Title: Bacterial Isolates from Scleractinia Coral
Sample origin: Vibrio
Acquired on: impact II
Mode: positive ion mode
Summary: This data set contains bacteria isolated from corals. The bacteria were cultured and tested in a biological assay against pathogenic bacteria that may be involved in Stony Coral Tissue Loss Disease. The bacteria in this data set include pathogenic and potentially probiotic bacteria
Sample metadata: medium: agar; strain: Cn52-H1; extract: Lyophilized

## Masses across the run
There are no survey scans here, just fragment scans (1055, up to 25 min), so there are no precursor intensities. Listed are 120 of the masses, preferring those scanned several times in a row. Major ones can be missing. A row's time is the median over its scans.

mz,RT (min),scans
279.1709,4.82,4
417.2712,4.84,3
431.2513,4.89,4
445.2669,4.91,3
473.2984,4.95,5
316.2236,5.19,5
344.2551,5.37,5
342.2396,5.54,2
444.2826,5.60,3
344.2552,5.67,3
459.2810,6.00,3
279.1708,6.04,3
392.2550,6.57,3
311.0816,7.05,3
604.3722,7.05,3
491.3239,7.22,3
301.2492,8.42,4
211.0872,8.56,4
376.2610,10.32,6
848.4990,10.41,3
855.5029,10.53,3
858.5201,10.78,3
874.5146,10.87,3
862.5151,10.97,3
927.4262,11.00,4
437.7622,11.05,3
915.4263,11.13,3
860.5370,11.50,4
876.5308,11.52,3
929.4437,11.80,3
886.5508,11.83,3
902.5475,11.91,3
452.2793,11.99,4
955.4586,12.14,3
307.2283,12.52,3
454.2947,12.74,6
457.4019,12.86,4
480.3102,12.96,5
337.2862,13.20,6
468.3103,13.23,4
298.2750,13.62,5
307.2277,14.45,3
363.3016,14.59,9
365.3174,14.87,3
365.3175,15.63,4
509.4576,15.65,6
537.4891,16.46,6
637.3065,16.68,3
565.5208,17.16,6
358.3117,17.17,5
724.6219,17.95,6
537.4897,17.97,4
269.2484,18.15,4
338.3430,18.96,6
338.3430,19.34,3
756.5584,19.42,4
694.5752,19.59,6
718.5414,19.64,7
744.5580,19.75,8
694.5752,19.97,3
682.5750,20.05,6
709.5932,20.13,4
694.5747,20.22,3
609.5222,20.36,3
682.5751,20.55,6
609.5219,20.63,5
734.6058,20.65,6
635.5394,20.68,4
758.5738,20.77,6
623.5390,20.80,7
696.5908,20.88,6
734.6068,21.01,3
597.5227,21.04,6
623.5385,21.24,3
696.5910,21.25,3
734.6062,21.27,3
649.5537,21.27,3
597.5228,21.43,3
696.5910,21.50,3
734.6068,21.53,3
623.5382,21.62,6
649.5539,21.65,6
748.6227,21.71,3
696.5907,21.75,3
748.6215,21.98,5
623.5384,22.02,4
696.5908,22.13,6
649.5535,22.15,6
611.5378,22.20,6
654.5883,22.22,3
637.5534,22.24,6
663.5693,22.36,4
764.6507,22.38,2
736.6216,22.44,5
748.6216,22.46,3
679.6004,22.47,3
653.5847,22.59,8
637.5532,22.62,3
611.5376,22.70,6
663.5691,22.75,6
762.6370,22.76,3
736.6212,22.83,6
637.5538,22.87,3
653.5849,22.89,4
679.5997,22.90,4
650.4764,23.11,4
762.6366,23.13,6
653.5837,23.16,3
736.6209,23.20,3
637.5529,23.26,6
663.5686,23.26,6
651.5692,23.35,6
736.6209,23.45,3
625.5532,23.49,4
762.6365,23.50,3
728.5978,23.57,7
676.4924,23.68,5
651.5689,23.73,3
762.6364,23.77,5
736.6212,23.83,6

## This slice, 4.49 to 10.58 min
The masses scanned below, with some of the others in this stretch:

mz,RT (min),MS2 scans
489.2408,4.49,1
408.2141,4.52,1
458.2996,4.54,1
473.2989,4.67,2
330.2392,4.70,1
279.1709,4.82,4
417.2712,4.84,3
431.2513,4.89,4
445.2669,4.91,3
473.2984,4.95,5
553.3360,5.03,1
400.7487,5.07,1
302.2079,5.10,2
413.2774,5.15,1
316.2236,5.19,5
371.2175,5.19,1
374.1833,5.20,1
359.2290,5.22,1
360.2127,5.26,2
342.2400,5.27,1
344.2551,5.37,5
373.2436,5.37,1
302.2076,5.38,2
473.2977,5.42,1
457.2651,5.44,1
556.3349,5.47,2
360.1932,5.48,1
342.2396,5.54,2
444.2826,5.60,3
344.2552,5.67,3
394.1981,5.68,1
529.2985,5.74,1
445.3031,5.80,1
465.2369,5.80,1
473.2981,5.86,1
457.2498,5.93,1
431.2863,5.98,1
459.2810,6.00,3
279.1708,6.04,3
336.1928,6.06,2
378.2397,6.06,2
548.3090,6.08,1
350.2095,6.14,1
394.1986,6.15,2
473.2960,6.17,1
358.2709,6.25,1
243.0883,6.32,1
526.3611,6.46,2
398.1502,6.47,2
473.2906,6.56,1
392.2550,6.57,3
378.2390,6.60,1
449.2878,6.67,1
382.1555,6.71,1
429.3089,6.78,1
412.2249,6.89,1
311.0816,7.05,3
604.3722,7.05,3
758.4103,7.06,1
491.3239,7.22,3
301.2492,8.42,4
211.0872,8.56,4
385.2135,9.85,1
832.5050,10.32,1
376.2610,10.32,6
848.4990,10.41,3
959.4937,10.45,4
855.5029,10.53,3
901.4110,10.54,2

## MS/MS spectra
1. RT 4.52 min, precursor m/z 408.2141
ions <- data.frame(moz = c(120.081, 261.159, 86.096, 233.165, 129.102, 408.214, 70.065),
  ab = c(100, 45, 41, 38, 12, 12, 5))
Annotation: C20H30N3O6+; most likely C20H29N3O6 as [M+H]+. No structure assigned. Likely class: Polypeptides.
Assigned peaks:
- 70.065: C4H8N+
- 86.096: C5H12N+
- 120.081: C8H10N+
- 129.102: C6H13N2O+
- 233.165: C14H21N2O+
- 261.159: C15H21N2O2+
- 408.214: C20H30N3O6+ precursor
Ranked candidates for C20H29N3O6 [M+H]+:
- Leu-Phe-Glu, CC(C)CC(N)C(=O)NC(Cc1ccccc1)C(=O)NC(CCC(=O)O)C(=O)O 28%
- Ile-Phe-Glu, CCC(C)C(N)C(=O)NC(Cc1ccccc1)C(=O)NC(CCC(=O)O)C(=O)O 17%
- other 55%

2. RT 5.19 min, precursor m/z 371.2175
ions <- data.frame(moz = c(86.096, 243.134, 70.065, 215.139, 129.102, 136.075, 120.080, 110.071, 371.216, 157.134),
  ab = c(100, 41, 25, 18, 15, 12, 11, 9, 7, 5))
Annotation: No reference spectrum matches. Formula candidates: C18H31N2O6+ 0.33. By mass alone: 157.134 C8H17N2O+, 120.080 C8H10N+, 110.071 C5H8N3+, 86.096 C5H12N+, 70.065 C4H8N+.

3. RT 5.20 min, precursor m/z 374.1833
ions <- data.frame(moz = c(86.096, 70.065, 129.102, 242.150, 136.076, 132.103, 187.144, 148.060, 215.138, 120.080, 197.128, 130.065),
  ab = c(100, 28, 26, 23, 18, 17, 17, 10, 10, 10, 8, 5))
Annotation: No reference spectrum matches. Formula candidates: C18H24N5O4+ 0.41. By mass alone: 148.060 C5H10NO4+, 136.076 C8H10NO+, 130.065 C9H8N+, 129.102 C6H13N2O+, 120.080 C8H10N+, 86.096 C5H12N+, 70.065 C4H8N+.

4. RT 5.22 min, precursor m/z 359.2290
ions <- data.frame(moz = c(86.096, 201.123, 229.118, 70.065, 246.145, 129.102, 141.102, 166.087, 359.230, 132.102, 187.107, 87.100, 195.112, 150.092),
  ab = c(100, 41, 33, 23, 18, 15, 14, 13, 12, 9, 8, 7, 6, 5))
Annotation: Tentatively Asn-Ile-Leu, CCC(C)C(NC(=O)C(N)CC(N)=O)C(=O)NC(CC(C)C)C(=O)O or a related isomer (C16H30N4O5, [M+H]+).
Assigned peaks:
- 70.065: C4H8N+
- 86.096: C5H12N+
- 129.102: C6H13N2O+
- 132.102: C6H14NO2+
- 141.102: C7H13N2O+
- 150.092: C9H12NO+
- 166.087: C9H12NO2+
- 187.107: C8H15N2O3+
- 195.112: C10H15N2O2+
- 201.123: C9H17N2O3+
- 229.118: C10H17N2O4+
- 246.145: C10H20N3O4+
- 359.230: C16H31N4O5+ precursor

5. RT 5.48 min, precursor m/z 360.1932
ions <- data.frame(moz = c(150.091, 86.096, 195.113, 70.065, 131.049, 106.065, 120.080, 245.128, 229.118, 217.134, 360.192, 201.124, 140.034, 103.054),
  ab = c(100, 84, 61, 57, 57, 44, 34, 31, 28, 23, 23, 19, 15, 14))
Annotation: Tentatively Pro-Phe-Pro, O=C(NC(Cc1ccccc1)C(=O)N1CCCC1C(=O)O)C1CCCN1 or a related isomer (C19H25N3O4, [M+H]+). A better scan would help confirm this.
Assigned peaks:
- 70.065: C4H8N+
- 86.096: C5H12N+
- 103.054: C8H7+
- 106.065: C7H8N+
- 120.080: C8H10N+
- 131.049: C9H7O+
- 140.034: C6H6NO3+
- 150.091: C9H12NO+
- 195.113: C10H15N2O2+
- 201.124: C9H17N2O3+
- 217.134: C13H17N2O+
- 229.118: C10H17N2O4+
- 245.128: C14H17N2O2+
- 360.192: C19H26N3O4+ precursor

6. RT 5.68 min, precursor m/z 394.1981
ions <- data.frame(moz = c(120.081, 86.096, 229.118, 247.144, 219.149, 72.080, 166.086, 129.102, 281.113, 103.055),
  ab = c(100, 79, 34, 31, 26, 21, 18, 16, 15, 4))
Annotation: C19H28N3O6+; most likely C19H27N3O6 as [M+H]+. No structure assigned.
Assigned peaks:
- 72.080: C4H10N+
- 86.096: C5H12N+
- 103.055: C8H7+
- 120.081: C8H10N+
- 129.102: C6H13N2O+
- 166.086: C9H12NO2+
- 219.149: C13H19N2O+
- 229.118: C10H17N2O4+
- 247.144: C14H19N2O2+
- 281.113: C13H17N2O5+
Ranked candidates for C19H27N3O6 [M+H]+:
- Leu-Asp-Phe, CC(C)CC(N)C(=O)NC(CC(=O)O)C(=O)NC(Cc1ccccc1)C(=O)O 24%
- Leu-Phe-Asp, CC(C)CC(N)C(=O)NC(Cc1ccccc1)C(=O)NC(CC(=O)O)C(=O)O 6%
- Ile-Phe-Asp, CCC(C)C(N)C(=O)NC(Cc1ccccc1)C(=O)NC(CC(=O)O)C(=O)O 4%
- other 66%

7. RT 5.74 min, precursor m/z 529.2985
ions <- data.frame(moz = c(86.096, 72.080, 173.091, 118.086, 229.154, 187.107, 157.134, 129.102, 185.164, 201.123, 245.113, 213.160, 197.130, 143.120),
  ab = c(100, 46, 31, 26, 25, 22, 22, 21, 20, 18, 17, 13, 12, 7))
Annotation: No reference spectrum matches. Formula candidates: C22H45N2O12+ 0.26. By mass alone: 173.091 C7H13N2O3+, 157.134 C8H17N2O+, 129.102 C6H13N2O+, 118.086 C5H12NO2+, 86.096 C5H12N+, 72.080 C4H10N+.

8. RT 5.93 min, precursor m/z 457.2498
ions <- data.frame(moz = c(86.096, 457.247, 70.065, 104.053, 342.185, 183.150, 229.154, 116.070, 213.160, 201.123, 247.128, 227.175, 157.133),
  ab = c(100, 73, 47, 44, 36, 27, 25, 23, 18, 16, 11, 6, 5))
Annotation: C21H37N4O5S+; most likely C21H36N4O5S as [M+H]+. No structure assigned.
Assigned peaks:
- 70.065: C4H8N+
- 86.096: C5H12N+
- 104.053: C4H10NS+
- 116.070: C5H10NO2+
- 157.133: C8H17N2O+
- 183.150: C10H19N2O+
- 201.123: C9H17N2O3+
- 213.160: C11H21N2O2+
- 227.175: C12H23N2O2+
- 229.154: C11H21N2O3+
- 247.128: C10H19N2O5+
- 342.185: C16H28N3O3S+
- 457.247: C21H37N4O5S+ precursor

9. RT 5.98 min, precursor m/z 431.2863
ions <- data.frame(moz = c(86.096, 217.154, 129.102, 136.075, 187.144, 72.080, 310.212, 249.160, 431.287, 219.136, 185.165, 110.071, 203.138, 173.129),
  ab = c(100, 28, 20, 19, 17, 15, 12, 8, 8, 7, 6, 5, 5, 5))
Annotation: Best ion formula, uncertain: C20H39N4O6+.
Assigned peaks:
- 72.080: C4H10N+
- 86.096: C5H12N+
- 110.071: C5H8N3+
- 129.102: C6H13N2O+
- 136.075: C8H10NO+
- 173.129: C8H17N2O2+
- 185.165: C10H21N2O+
- 187.144: C9H19N2O2+
- 203.138: C9H19N2O3+
- 217.154: C10H21N2O3+
- 310.212: C16H28N3O3+
- 431.287: C20H39N4O6+ precursor

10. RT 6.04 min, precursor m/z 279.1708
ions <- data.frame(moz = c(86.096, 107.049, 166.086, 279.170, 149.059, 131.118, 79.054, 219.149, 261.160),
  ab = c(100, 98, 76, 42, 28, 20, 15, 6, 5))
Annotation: Tentatively CC(C)CC(N)C(=O)NC(CC(=O)O)c1ccccc1 or a related isomer (C15H22N2O3, [M+H]+). Likely class: Carboxylic acids and derivatives.
Assigned peaks:
- 79.054: C6H7+
- 86.096: C5H12N+
- 107.049: C7H7O+
- 131.118: C6H15N2O+
- 149.059: C9H9O2+
- 166.086: C9H12NO2+
- 219.149: C13H19N2O+ (loss of C2H4O2)
- 261.160: C15H21N2O2+ (loss of H2O)
- 279.170: C15H23N2O3+ precursor

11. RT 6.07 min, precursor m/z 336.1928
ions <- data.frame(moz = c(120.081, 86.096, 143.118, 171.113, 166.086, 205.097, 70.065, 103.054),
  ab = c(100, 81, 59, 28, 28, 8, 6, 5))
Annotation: C17H26N3O4+; most likely C17H25N3O4 as [M+H]+. No structure assigned.
Assigned peaks:
- 70.065: C4H8N+
- 86.096: C5H12N+
- 103.054: C8H7+
- 120.081: C8H10N+
- 143.118: C7H15N2O+
- 166.086: C9H12NO2+
- 171.113: C8H15N2O2+
- 205.097: C11H13N2O2+
Ranked candidates for C17H25N3O4 [M+H]+:
- Gly-Ile-Phe, CCC(C)C(NC(=O)CN)C(=O)NC(Cc1ccccc1)C(=O)O 22%
- Gly-Leu-Phe, CC(C)CC(NC(=O)CN)C(=O)NC(Cc1ccccc1)C(=O)O 19%
- other 59%

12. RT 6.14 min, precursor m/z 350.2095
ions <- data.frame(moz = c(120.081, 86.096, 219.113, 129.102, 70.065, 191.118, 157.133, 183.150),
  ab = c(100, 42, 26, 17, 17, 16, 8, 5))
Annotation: C18H28N3O4+; most likely C18H27N3O4 as [M+H]+. No structure assigned.
Assigned peaks:
- 70.065: C4H8N+
- 86.096: C5H12N+
- 120.081: C8H10N+
- 129.102: C6H13N2O+
- 157.133: C8H17N2O+
- 183.150: C10H19N2O+
- 191.118: C11H15N2O+
- 219.113: C12H15N2O2+
Ranked candidates for C18H27N3O4 [M+H]+:
- Ala-Phe-Leu, CC(C)CC(NC(=O)C(Cc1ccccc1)NC(=O)C(C)N)C(=O)O 16%
- Ala-Phe-Ile, CCC(C)C(NC(=O)C(Cc1ccccc1)NC(=O)C(C)N)C(=O)O 12%
- other 72%

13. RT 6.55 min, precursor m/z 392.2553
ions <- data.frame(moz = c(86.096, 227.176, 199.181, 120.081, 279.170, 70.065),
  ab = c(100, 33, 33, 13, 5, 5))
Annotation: Tentatively Leu-Leu-Phe, CC(C)CC(N)C(=O)NC(CC(C)C)C(=O)NC(Cc1ccccc1)C(=O)O or a related isomer (C21H33N3O4, [M+H]+). Likely class: Polypeptides.
Assigned peaks:
- 70.065: C4H8N+
- 86.096: C5H12N+
- 120.081: C8H10N+
- 199.181: C11H23N2O+
- 227.176: C12H23N2O2+
- 279.170: C15H23N2O3+
Ranked candidates for C21H33N3O4 [M+H]+:
- Leu-Leu-Phe, CC(C)CC(N)C(=O)NC(CC(C)C)C(=O)NC(Cc1ccccc1)C(=O)O 21%
- Ile-Leu-Phe, CCC(C)C(N)C(=O)NC(CC(C)C)C(=O)NC(Cc1ccccc1)C(=O)O 5%
- Leu-Ile-Phe, CCC(C)C(NC(=O)C(N)CC(C)C)C(=O)NC(Cc1ccccc1)C(=O)O 5%
- Ile-Ile-Phe, CCC(C)C(N)C(=O)NC(C(=O)NC(Cc1ccccc1)C(=O)O)C(C)CC 4%
- other 65%

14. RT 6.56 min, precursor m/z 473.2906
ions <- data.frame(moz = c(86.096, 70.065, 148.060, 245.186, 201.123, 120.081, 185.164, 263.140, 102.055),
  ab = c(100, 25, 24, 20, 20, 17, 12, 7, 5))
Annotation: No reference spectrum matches. No confident formula. By mass alone: 148.060 C5H10NO4+, 120.081 C8H10N+, 102.055 C4H8NO2+, 86.096 C5H12N+, 70.065 C4H8N+.

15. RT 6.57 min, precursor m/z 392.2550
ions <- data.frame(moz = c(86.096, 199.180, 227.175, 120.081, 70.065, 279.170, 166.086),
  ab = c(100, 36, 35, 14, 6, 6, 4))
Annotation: Tentatively Leu-Leu-Phe, CC(C)CC(N)C(=O)NC(CC(C)C)C(=O)NC(Cc1ccccc1)C(=O)O or a related isomer (C21H33N3O4, [M+H]+). Likely class: Polypeptides.
Assigned peaks:
- 70.065: C4H8N+
- 86.096: C5H12N+
- 120.081: C8H10N+
- 166.086: C9H12NO2+
- 199.180: C11H23N2O+
- 227.175: C12H23N2O2+
- 279.170: C15H23N2O3+
Ranked candidates for C21H33N3O4 [M+H]+:
- Leu-Leu-Phe, CC(C)CC(N)C(=O)NC(CC(C)C)C(=O)NC(Cc1ccccc1)C(=O)O 21%
- Ile-Leu-Phe, CCC(C)C(N)C(=O)NC(CC(C)C)C(=O)NC(Cc1ccccc1)C(=O)O 5%
- Leu-Ile-Phe, CCC(C)C(NC(=O)C(N)CC(C)C)C(=O)NC(Cc1ccccc1)C(=O)O 5%
- Ile-Ile-Phe, CCC(C)C(N)C(=O)NC(C(=O)NC(Cc1ccccc1)C(=O)O)C(C)CC 4%
- other 65%

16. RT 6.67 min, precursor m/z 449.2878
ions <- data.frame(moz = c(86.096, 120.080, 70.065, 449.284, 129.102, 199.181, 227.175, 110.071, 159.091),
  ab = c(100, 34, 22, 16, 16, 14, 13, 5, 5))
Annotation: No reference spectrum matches. Formula candidates: C21H41N2O8+ 0.34. By mass alone: 159.091 C10H11N2+, 129.102 C6H13N2O+, 120.080 C8H10N+, 110.071 C5H8N3+, 86.096 C5H12N+, 70.065 C4H8N+.

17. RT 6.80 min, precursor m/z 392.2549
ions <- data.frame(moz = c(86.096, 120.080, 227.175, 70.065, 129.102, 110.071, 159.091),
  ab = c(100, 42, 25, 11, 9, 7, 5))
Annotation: C21H34N3O4+; most likely C21H33N3O4 as [M+H]+. No structure assigned.
Assigned peaks:
- 70.065: C4H8N+
- 86.096: C5H12N+
- 110.071: C5H8N3+
- 120.080: C8H10N+
- 129.102: C6H13N2O+
- 159.091: C10H11N2+
- 227.175: C12H23N2O2+
Ranked candidates for C21H33N3O4 [M+H]+:
- Ile-Phe-Ile, CCC(C)C(N)C(=O)NC(Cc1ccccc1)C(=O)NC(C(=O)O)C(C)CC 9%
- Leu-Phe-Ile, CCC(C)C(NC(=O)C(Cc1ccccc1)NC(=O)C(N)CC(C)C)C(=O)O 7%
- Leu-Phe-Leu, CC(C)CC(N)C(=O)NC(Cc1ccccc1)C(=O)NC(CC(C)C)C(=O)O 5%
- Ile-Phe-Leu, CCC(C)C(N)C(=O)NC(Cc1ccccc1)C(=O)NC(CC(C)C)C(=O)O 3%
- other 76%

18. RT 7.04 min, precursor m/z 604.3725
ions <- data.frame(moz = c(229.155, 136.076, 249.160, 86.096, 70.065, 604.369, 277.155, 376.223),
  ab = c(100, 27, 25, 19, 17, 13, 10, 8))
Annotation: Tentatively CCC(C)C(NC(=O)C(N)Cc1ccc(O)cc1)C(=O)NC(C(=O)N1CCCC1C(=O)NC(CC(C)C)C(=O)O)C(C)C or a related isomer (C31H49N5O7, [M+H]+).
Assigned peaks:
- 70.065: C4H8N+
- 86.096: C5H12N+
- 136.076: C8H10NO+
- 229.155: C11H21N2O3+
- 249.160: C14H21N2O2+
- 277.155: C15H21N2O3+
- 376.223: C20H30N3O4+
- 604.369: C31H50N5O7+ precursor
Ranked candidates for C31H49N5O7 [M+H]+:
- CCC(C)C(NC(=O)C(N)Cc1ccc(O)cc1)C(=O)NC(C(=O)N1CCCC1C(=O)NC(CC(C)C)C(=O)O)C(C)C 10%
- other 90%

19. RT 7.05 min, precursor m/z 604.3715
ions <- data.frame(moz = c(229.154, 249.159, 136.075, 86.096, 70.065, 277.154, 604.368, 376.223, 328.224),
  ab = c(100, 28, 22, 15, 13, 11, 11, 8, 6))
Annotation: Tentatively CCC(C)C(NC(=O)C(N)Cc1ccc(O)cc1)C(=O)NC(C(=O)N1CCCC1C(=O)NC(CC(C)C)C(=O)O)C(C)C or a related isomer (C31H49N5O7, [M+H]+). Likely class: Polypeptides.
Assigned peaks:
- 70.065: C4H8N+
- 86.096: C5H12N+
- 136.075: C8H10NO+
- 229.154: C11H21N2O3+
- 249.159: C14H21N2O2+
- 277.154: C15H21N2O3+
- 376.223: C20H30N3O4+
- 604.368: C31H50N5O7+ precursor
Ranked candidates for C31H49N5O7 [M+H]+:
- CCC(C)C(NC(=O)C(N)Cc1ccc(O)cc1)C(=O)NC(C(=O)N1CCCC1C(=O)NC(CC(C)C)C(=O)O)C(C)C 10%
- other 90%

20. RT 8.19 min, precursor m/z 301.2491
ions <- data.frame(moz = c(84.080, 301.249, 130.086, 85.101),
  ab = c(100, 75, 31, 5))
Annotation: Tentatively Lys-C10:0, CCCCCCCCCC(=O)NC(CCCCN)C(=O)O or a related isomer (C16H32N2O3, [M+H]+). Likely class: Carboxylic acids and derivatives.
Assigned peaks:
- 84.080: C5H10N+
- 85.101: C6H13+
- 130.086: C6H12NO2+
- 301.249: C16H33N2O3+ precursor
Ranked candidates for C16H32N2O3 [M+H]+:
- Lys-C10:0, CCCCCCCCCC(=O)NC(CCCCN)C(=O)O 19%
- C10:0 N-Acyl Lysine, CCCCCCCCCC(=O)NCCCCC(N)C(=O)O 5%
- other 76%

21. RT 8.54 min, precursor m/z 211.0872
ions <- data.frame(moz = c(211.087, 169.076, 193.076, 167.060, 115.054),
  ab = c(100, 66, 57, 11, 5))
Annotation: Likely 1-acetyl beta carboline, CC(=O)c1nccc2c1[nH]c1ccccc12 (C13H10N2O, [M+H]+).
Assigned peaks:
- 115.054: C9H7+ (loss of C4H4N2O)
- 167.060: C11H7N2+ (loss of C2H4O)
- 169.076: C11H9N2+ (loss of C2H2O)
- 193.076: C13H9N2+ (loss of H2O)
- 211.087: C13H11N2O+ precursor
Ranked candidates for C13H10N2O [M+H]+:
- 1-acetyl beta carboline, CC(=O)c1nccc2c1[nH]c1ccccc12 74%
- 1-(3H-benzo[e]benzimidazol-2-yl)ethanone, CC(=O)c1nc2c(ccc3ccccc32)[nH]1 5%
- other 21%

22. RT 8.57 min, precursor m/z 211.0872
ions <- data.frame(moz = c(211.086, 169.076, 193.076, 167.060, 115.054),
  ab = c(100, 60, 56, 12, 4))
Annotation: Likely 1-acetyl beta carboline, CC(=O)c1nccc2c1[nH]c1ccccc12 (C13H10N2O, [M+H]+).
Assigned peaks:
- 115.054: C9H7+ (loss of C4H4N2O)
- 167.060: C11H7N2+ (loss of C2H4O)
- 169.076: C11H9N2+ (loss of C2H2O)
- 193.076: C13H9N2+ (loss of H2O)
- 211.086: C13H11N2O+ precursor
Ranked candidates for C13H10N2O [M+H]+:
- 1-acetyl beta carboline, CC(=O)c1nccc2c1[nH]c1ccccc12 74%
- 1-(3H-benzo[e]benzimidazol-2-yl)ethanone, CC(=O)c1nc2c(ccc3ccccc32)[nH]1 5%
- other 21%

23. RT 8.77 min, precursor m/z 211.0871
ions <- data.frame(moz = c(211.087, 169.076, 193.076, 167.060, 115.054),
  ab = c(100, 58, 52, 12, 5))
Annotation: Likely 1-acetyl beta carboline, CC(=O)c1nccc2c1[nH]c1ccccc12 (C13H10N2O, [M+H]+).
Assigned peaks:
- 115.054: C9H7+ (loss of C4H4N2O)
- 167.060: C11H7N2+ (loss of C2H4O)
- 169.076: C11H9N2+ (loss of C2H2O)
- 193.076: C13H9N2+ (loss of H2O)
- 211.087: C13H11N2O+ precursor
Ranked candidates for C13H10N2O [M+H]+:
- 1-acetyl beta carboline, CC(=O)c1nccc2c1[nH]c1ccccc12 74%
- 1-(3H-benzo[e]benzimidazol-2-yl)ethanone, CC(=O)c1nc2c(ccc3ccccc32)[nH]1 5%
- other 21%

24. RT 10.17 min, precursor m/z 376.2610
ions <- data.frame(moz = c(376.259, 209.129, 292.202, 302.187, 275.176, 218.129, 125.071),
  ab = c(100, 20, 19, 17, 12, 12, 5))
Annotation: Tentatively CC(C)(C)C(=O)Nc1cc(NC(=O)C(C)(C)C)cc(NC(=O)C(C)(C)C)c1 (C21H33N3O3, [M+H]+).
Assigned peaks:
- 125.071: C6H9N2O+
- 209.129: C11H17N2O2+
- 218.129: C12H16N3O+
- 275.176: C16H23N2O2+
- 292.202: C16H26N3O2+ (loss of C5H8O)
- 302.187: C17H24N3O2+ (loss of C4H10O)
- 376.259: C21H34N3O3+ precursor
Ranked candidates for C21H33N3O3 [M+H]+:
- CC(C)(C)C(=O)Nc1cc(NC(=O)C(C)(C)C)cc(NC(=O)C(C)(C)C)c1 68%
- other 32%

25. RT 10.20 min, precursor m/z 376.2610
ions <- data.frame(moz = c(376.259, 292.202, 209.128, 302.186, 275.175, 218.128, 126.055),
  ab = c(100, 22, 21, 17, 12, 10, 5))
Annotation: Tentatively CC(C)(C)C(=O)Nc1cc(NC(=O)C(C)(C)C)cc(NC(=O)C(C)(C)C)c1 (C21H33N3O3, [M+H]+). Likely class: Benzene and substituted derivatives.
Assigned peaks:
- 126.055: C6H8NO2+
- 209.128: C11H17N2O2+
- 218.128: C12H16N3O+
- 275.175: C16H23N2O2+
- 292.202: C16H26N3O2+ (loss of C5H8O)
- 302.186: C17H24N3O2+ (loss of C4H10O)
- 376.259: C21H34N3O3+ precursor
Ranked candidates for C21H33N3O3 [M+H]+:
- CC(C)(C)C(=O)Nc1cc(NC(=O)C(C)(C)C)cc(NC(=O)C(C)(C)C)c1 68%
- other 32%

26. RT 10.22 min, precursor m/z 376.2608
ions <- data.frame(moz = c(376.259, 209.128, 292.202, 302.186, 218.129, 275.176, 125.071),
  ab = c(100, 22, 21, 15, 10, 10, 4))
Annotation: Tentatively CC(C)(C)C(=O)Nc1cc(NC(=O)C(C)(C)C)cc(NC(=O)C(C)(C)C)c1 (C21H33N3O3, [M+H]+). Likely class: Benzene and substituted derivatives.
Assigned peaks:
- 125.071: C6H9N2O+
- 209.128: C11H17N2O2+
- 218.129: C12H16N3O+
- 275.176: C16H23N2O2+
- 292.202: C16H26N3O2+ (loss of C5H8O)
- 302.186: C17H24N3O2+ (loss of C4H10O)
- 376.259: C21H34N3O3+ precursor
Ranked candidates for C21H33N3O3 [M+H]+:
- CC(C)(C)C(=O)Nc1cc(NC(=O)C(C)(C)C)cc(NC(=O)C(C)(C)C)c1 68%
- other 32%

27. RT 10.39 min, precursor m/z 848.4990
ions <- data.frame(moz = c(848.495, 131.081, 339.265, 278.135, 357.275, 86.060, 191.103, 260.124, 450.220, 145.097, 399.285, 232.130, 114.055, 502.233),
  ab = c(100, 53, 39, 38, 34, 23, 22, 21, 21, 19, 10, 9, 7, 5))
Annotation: C38H70N7O14+; most likely C38H69N7O14 as [M+H]+. No structure assigned.
Assigned peaks:
- 86.060: C4H8NO+
- 114.055: C5H8NO2+
- 131.081: C5H11N2O2+
- 145.097: C6H13N2O2+
- 339.265: C19H35N2O3+
- 502.233: C17H36N5O12+
- 848.495: C38H70N7O14+ precursor
Ranked candidates for C38H69N7O14 [M+H]+:
- CCCCCCCCCCCC(O)CC(=O)NC(CCCN(O)C(C)=O)C(=O)NC(CCCN(O)C(C)=O)C(=O)NC(CO)C(=O)NC(CCCN(O)C(C)=O)C(=O)O (in silico) 20%
- other 80%

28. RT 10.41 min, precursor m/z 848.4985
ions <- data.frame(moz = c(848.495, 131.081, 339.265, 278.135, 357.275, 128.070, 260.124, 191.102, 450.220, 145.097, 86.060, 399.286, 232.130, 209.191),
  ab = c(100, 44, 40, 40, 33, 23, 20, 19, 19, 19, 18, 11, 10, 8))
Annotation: C38H70N7O14+; most likely C38H69N7O14 as [M+H]+. No structure assigned.
Assigned peaks:
- 86.060: C4H8NO+
- 128.070: C6H10NO2+
- 131.081: C5H11N2O2+
- 145.097: C6H13N2O2+
- 191.102: C7H15N2O4+
- 209.191: C14H25O+
- 260.124: C10H18N3O5+
- 339.265: C19H35N2O3+
- 848.495: C38H70N7O14+ precursor
Ranked candidates for C38H69N7O14 [M+H]+:
- CCCCCCCCCCCC(O)CC(=O)NC(CCCN(O)C(C)=O)C(=O)NC(CCCN(O)C(C)=O)C(=O)NC(CO)C(=O)NC(CCCN(O)C(C)=O)C(=O)O (in silico) 20%
- other 80%

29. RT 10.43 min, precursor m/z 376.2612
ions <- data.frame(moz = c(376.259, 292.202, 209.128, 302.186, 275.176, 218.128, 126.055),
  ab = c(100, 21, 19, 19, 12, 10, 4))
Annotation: Tentatively CC(C)(C)C(=O)Nc1cc(NC(=O)C(C)(C)C)cc(NC(=O)C(C)(C)C)c1 (C21H33N3O3, [M+H]+).
Assigned peaks:
- 126.055: C6H8NO2+
- 209.128: C11H17N2O2+
- 218.128: C12H16N3O+
- 275.176: C16H23N2O2+
- 292.202: C16H26N3O2+ (loss of C5H8O)
- 302.186: C17H24N3O2+ (loss of C4H10O)
- 376.259: C21H34N3O3+ precursor
Ranked candidates for C21H33N3O3 [M+H]+:
- CC(C)(C)C(=O)Nc1cc(NC(=O)C(C)(C)C)cc(NC(=O)C(C)(C)C)c1 68%
- other 32%

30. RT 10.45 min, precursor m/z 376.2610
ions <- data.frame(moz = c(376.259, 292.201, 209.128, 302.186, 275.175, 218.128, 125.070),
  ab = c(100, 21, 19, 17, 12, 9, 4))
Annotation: Tentatively CC(C)(C)C(=O)Nc1cc(NC(=O)C(C)(C)C)cc(NC(=O)C(C)(C)C)c1 (C21H33N3O3, [M+H]+). Likely class: Benzene and substituted derivatives.
Assigned peaks:
- 125.070: C6H9N2O+
- 209.128: C11H17N2O2+
- 218.128: C12H16N3O+
- 275.175: C16H23N2O2+
- 292.201: C16H26N3O2+ (loss of C5H8O)
- 302.186: C17H24N3O2+ (loss of C4H10O)
- 376.259: C21H34N3O3+ precursor
Ranked candidates for C21H33N3O3 [M+H]+:
- CC(C)(C)C(=O)Nc1cc(NC(=O)C(C)(C)C)cc(NC(=O)C(C)(C)C)c1 68%
- other 32%

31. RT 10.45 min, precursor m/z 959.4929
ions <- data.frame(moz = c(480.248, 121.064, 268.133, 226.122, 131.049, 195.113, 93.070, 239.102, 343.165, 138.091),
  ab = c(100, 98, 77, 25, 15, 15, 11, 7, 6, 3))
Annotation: Best ion formula, uncertain: C42H82NaO18P2+. Another ion of the same compound would help confirm this.
Assigned peaks:
- 93.070: C7H9+
- 121.064: C8H9O+
- 131.049: C9H7O+

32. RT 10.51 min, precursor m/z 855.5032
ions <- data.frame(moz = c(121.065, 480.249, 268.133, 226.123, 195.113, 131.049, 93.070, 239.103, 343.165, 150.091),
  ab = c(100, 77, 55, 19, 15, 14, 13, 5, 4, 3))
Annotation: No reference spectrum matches. No confident formula. By mass alone: 121.065 C8H9O+, 93.070 C7H9+.

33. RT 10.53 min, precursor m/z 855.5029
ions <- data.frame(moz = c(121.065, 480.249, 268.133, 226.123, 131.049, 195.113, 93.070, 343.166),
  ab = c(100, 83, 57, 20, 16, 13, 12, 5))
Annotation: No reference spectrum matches. No confident formula. By mass alone: 121.065 C8H9O+, 93.070 C7H9+.

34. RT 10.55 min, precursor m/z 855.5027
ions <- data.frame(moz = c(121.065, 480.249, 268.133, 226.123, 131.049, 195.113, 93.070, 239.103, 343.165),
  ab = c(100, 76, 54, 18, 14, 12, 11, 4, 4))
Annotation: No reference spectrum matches. No confident formula. By mass alone: 121.065 C8H9O+, 93.070 C7H9+.

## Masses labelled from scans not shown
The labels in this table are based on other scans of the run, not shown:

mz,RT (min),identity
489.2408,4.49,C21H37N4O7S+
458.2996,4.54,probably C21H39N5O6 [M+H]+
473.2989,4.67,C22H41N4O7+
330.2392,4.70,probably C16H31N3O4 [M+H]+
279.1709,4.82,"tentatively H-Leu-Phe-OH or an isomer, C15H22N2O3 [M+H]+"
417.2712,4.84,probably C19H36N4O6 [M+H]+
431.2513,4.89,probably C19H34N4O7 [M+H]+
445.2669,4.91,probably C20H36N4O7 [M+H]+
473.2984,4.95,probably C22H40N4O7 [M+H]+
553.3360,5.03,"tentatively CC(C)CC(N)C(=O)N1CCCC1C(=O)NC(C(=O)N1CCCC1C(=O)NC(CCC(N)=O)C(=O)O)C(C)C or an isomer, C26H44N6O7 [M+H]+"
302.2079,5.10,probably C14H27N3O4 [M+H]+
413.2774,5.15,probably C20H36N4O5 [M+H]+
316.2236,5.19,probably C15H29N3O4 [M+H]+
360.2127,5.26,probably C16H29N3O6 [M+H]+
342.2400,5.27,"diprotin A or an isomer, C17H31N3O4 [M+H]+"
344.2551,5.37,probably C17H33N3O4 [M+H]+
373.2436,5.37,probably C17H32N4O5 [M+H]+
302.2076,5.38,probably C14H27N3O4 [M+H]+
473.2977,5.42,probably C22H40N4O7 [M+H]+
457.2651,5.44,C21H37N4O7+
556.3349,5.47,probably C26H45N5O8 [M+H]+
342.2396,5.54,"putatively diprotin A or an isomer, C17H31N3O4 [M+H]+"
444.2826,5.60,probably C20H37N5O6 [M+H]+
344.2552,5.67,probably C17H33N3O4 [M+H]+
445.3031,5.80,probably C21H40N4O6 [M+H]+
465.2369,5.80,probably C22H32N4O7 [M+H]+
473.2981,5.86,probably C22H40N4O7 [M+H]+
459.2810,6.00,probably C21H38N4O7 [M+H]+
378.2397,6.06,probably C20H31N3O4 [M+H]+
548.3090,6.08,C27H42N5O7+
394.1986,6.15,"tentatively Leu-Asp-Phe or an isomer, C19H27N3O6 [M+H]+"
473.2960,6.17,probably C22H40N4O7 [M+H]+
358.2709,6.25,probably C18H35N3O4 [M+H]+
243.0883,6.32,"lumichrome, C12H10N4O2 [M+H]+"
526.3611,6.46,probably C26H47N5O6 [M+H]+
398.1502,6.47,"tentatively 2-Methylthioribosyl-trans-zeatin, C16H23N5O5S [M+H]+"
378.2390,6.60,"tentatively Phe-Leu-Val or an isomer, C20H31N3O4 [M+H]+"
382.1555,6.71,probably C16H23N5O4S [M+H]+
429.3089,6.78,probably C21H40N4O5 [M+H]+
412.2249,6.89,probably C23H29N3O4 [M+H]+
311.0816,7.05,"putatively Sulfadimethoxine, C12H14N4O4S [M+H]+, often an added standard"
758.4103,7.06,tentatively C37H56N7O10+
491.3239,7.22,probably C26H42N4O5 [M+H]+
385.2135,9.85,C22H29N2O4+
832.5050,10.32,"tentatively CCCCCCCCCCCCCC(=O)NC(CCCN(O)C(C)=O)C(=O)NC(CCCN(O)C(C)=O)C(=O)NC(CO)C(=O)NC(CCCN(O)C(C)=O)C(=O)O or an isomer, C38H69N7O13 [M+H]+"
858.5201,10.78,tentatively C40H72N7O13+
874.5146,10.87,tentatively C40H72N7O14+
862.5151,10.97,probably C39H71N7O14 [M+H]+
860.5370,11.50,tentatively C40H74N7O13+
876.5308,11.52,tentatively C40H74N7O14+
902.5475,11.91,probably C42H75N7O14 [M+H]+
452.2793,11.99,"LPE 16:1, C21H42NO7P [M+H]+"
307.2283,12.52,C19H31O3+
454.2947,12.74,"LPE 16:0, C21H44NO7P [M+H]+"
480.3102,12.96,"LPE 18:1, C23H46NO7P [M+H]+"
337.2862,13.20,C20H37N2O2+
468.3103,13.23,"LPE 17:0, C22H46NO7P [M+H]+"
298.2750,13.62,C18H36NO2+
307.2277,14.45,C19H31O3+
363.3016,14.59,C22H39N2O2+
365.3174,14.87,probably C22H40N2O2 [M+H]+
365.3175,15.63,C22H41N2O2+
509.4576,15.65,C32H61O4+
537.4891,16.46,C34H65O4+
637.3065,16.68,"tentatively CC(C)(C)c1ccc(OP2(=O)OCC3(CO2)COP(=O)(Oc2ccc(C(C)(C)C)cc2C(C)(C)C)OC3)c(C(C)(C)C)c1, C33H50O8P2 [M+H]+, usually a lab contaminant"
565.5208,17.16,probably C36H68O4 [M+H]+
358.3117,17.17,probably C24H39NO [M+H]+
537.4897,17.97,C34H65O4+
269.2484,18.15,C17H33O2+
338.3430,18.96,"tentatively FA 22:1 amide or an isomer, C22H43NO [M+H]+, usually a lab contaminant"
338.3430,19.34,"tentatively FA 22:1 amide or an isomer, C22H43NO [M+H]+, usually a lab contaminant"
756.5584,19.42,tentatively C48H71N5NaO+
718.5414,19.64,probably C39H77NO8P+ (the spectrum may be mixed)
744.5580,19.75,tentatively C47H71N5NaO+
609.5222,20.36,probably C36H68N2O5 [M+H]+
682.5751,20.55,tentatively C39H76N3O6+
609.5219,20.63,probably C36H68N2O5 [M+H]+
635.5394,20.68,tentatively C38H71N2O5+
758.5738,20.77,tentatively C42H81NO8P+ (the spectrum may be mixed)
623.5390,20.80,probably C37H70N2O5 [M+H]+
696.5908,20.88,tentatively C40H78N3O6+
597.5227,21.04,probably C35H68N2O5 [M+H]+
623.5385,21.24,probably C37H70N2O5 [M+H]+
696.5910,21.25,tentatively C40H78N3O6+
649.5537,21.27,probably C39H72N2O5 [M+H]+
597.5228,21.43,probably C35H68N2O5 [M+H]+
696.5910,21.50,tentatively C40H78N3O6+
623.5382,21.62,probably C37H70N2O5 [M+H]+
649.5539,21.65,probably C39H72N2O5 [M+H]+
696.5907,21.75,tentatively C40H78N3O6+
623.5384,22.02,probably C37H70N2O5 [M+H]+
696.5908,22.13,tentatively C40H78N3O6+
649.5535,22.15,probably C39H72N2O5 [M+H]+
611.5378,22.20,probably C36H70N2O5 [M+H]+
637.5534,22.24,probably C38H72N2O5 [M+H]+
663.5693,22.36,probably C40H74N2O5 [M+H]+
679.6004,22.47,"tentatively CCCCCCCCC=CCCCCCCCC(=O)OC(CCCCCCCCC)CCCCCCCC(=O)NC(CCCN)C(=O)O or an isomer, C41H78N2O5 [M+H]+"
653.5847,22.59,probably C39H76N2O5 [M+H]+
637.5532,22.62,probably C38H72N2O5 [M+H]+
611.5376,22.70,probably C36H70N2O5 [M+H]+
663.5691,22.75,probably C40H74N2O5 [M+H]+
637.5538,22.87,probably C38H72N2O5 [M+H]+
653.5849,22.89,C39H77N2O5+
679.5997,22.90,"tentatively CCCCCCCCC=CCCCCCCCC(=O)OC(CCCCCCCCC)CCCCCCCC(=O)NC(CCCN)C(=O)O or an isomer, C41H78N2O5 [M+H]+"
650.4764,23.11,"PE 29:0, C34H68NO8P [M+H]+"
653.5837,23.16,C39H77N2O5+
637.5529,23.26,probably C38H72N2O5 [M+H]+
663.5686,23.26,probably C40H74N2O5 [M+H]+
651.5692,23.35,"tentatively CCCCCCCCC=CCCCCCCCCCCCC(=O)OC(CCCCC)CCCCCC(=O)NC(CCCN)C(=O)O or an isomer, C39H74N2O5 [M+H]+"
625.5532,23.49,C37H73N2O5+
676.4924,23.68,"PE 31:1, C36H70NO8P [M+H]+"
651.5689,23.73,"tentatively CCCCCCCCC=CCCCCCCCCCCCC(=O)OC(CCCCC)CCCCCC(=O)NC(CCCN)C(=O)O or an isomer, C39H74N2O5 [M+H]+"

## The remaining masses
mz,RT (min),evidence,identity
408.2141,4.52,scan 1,probably C20H29N3O6 [M+H]+
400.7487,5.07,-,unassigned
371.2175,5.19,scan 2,unassigned
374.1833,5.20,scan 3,unassigned
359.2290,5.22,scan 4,"tentatively Asn-Ile-Leu or an isomer, C16H30N4O5 [M+H]+"
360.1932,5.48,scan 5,"tentatively Pro-Phe-Pro or an isomer, C19H25N3O4 [M+H]+"
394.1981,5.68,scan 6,probably C19H27N3O6 [M+H]+
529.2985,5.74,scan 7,unassigned
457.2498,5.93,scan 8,probably C21H36N4O5S [M+H]+
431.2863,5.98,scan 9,tentatively C20H39N4O6+
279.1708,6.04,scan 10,"tentatively CC(C)CC(N)C(=O)NC(CC(=O)O)c1ccccc1 or an isomer, C15H22N2O3 [M+H]+"
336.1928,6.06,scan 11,probably C17H25N3O4 [M+H]+
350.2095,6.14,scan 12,probably C18H27N3O4 [M+H]+
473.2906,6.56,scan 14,unassigned
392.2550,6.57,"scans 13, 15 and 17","tentatively Leu-Leu-Phe or an isomer, C21H33N3O4 [M+H]+"
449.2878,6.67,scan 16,unassigned
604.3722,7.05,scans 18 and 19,"tentatively CCC(C)C(NC(=O)C(N)Cc1ccc(O)cc1)C(=O)NC(C(=O)N1CCCC1C(=O)NC(CC(C)C)C(=O)O)C(C)C or an isomer, C31H49N5O7 [M+H]+"
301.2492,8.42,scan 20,"tentatively Lys-C10:0 or an isomer, C16H32N2O3 [M+H]+"
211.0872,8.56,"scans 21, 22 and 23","likely 1-acetyl beta carboline, C13H10N2O [M+H]+"
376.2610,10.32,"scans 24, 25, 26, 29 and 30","tentatively CC(C)(C)C(=O)Nc1cc(NC(=O)C(C)(C)C)cc(NC(=O)C(C)(C)C)c1, C21H33N3O3 [M+H]+, usually a lab contaminant"
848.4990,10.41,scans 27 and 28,probably C38H69N7O14 [M+H]+
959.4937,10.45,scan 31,tentatively C42H82NaO18P2+
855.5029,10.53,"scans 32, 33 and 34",unassigned
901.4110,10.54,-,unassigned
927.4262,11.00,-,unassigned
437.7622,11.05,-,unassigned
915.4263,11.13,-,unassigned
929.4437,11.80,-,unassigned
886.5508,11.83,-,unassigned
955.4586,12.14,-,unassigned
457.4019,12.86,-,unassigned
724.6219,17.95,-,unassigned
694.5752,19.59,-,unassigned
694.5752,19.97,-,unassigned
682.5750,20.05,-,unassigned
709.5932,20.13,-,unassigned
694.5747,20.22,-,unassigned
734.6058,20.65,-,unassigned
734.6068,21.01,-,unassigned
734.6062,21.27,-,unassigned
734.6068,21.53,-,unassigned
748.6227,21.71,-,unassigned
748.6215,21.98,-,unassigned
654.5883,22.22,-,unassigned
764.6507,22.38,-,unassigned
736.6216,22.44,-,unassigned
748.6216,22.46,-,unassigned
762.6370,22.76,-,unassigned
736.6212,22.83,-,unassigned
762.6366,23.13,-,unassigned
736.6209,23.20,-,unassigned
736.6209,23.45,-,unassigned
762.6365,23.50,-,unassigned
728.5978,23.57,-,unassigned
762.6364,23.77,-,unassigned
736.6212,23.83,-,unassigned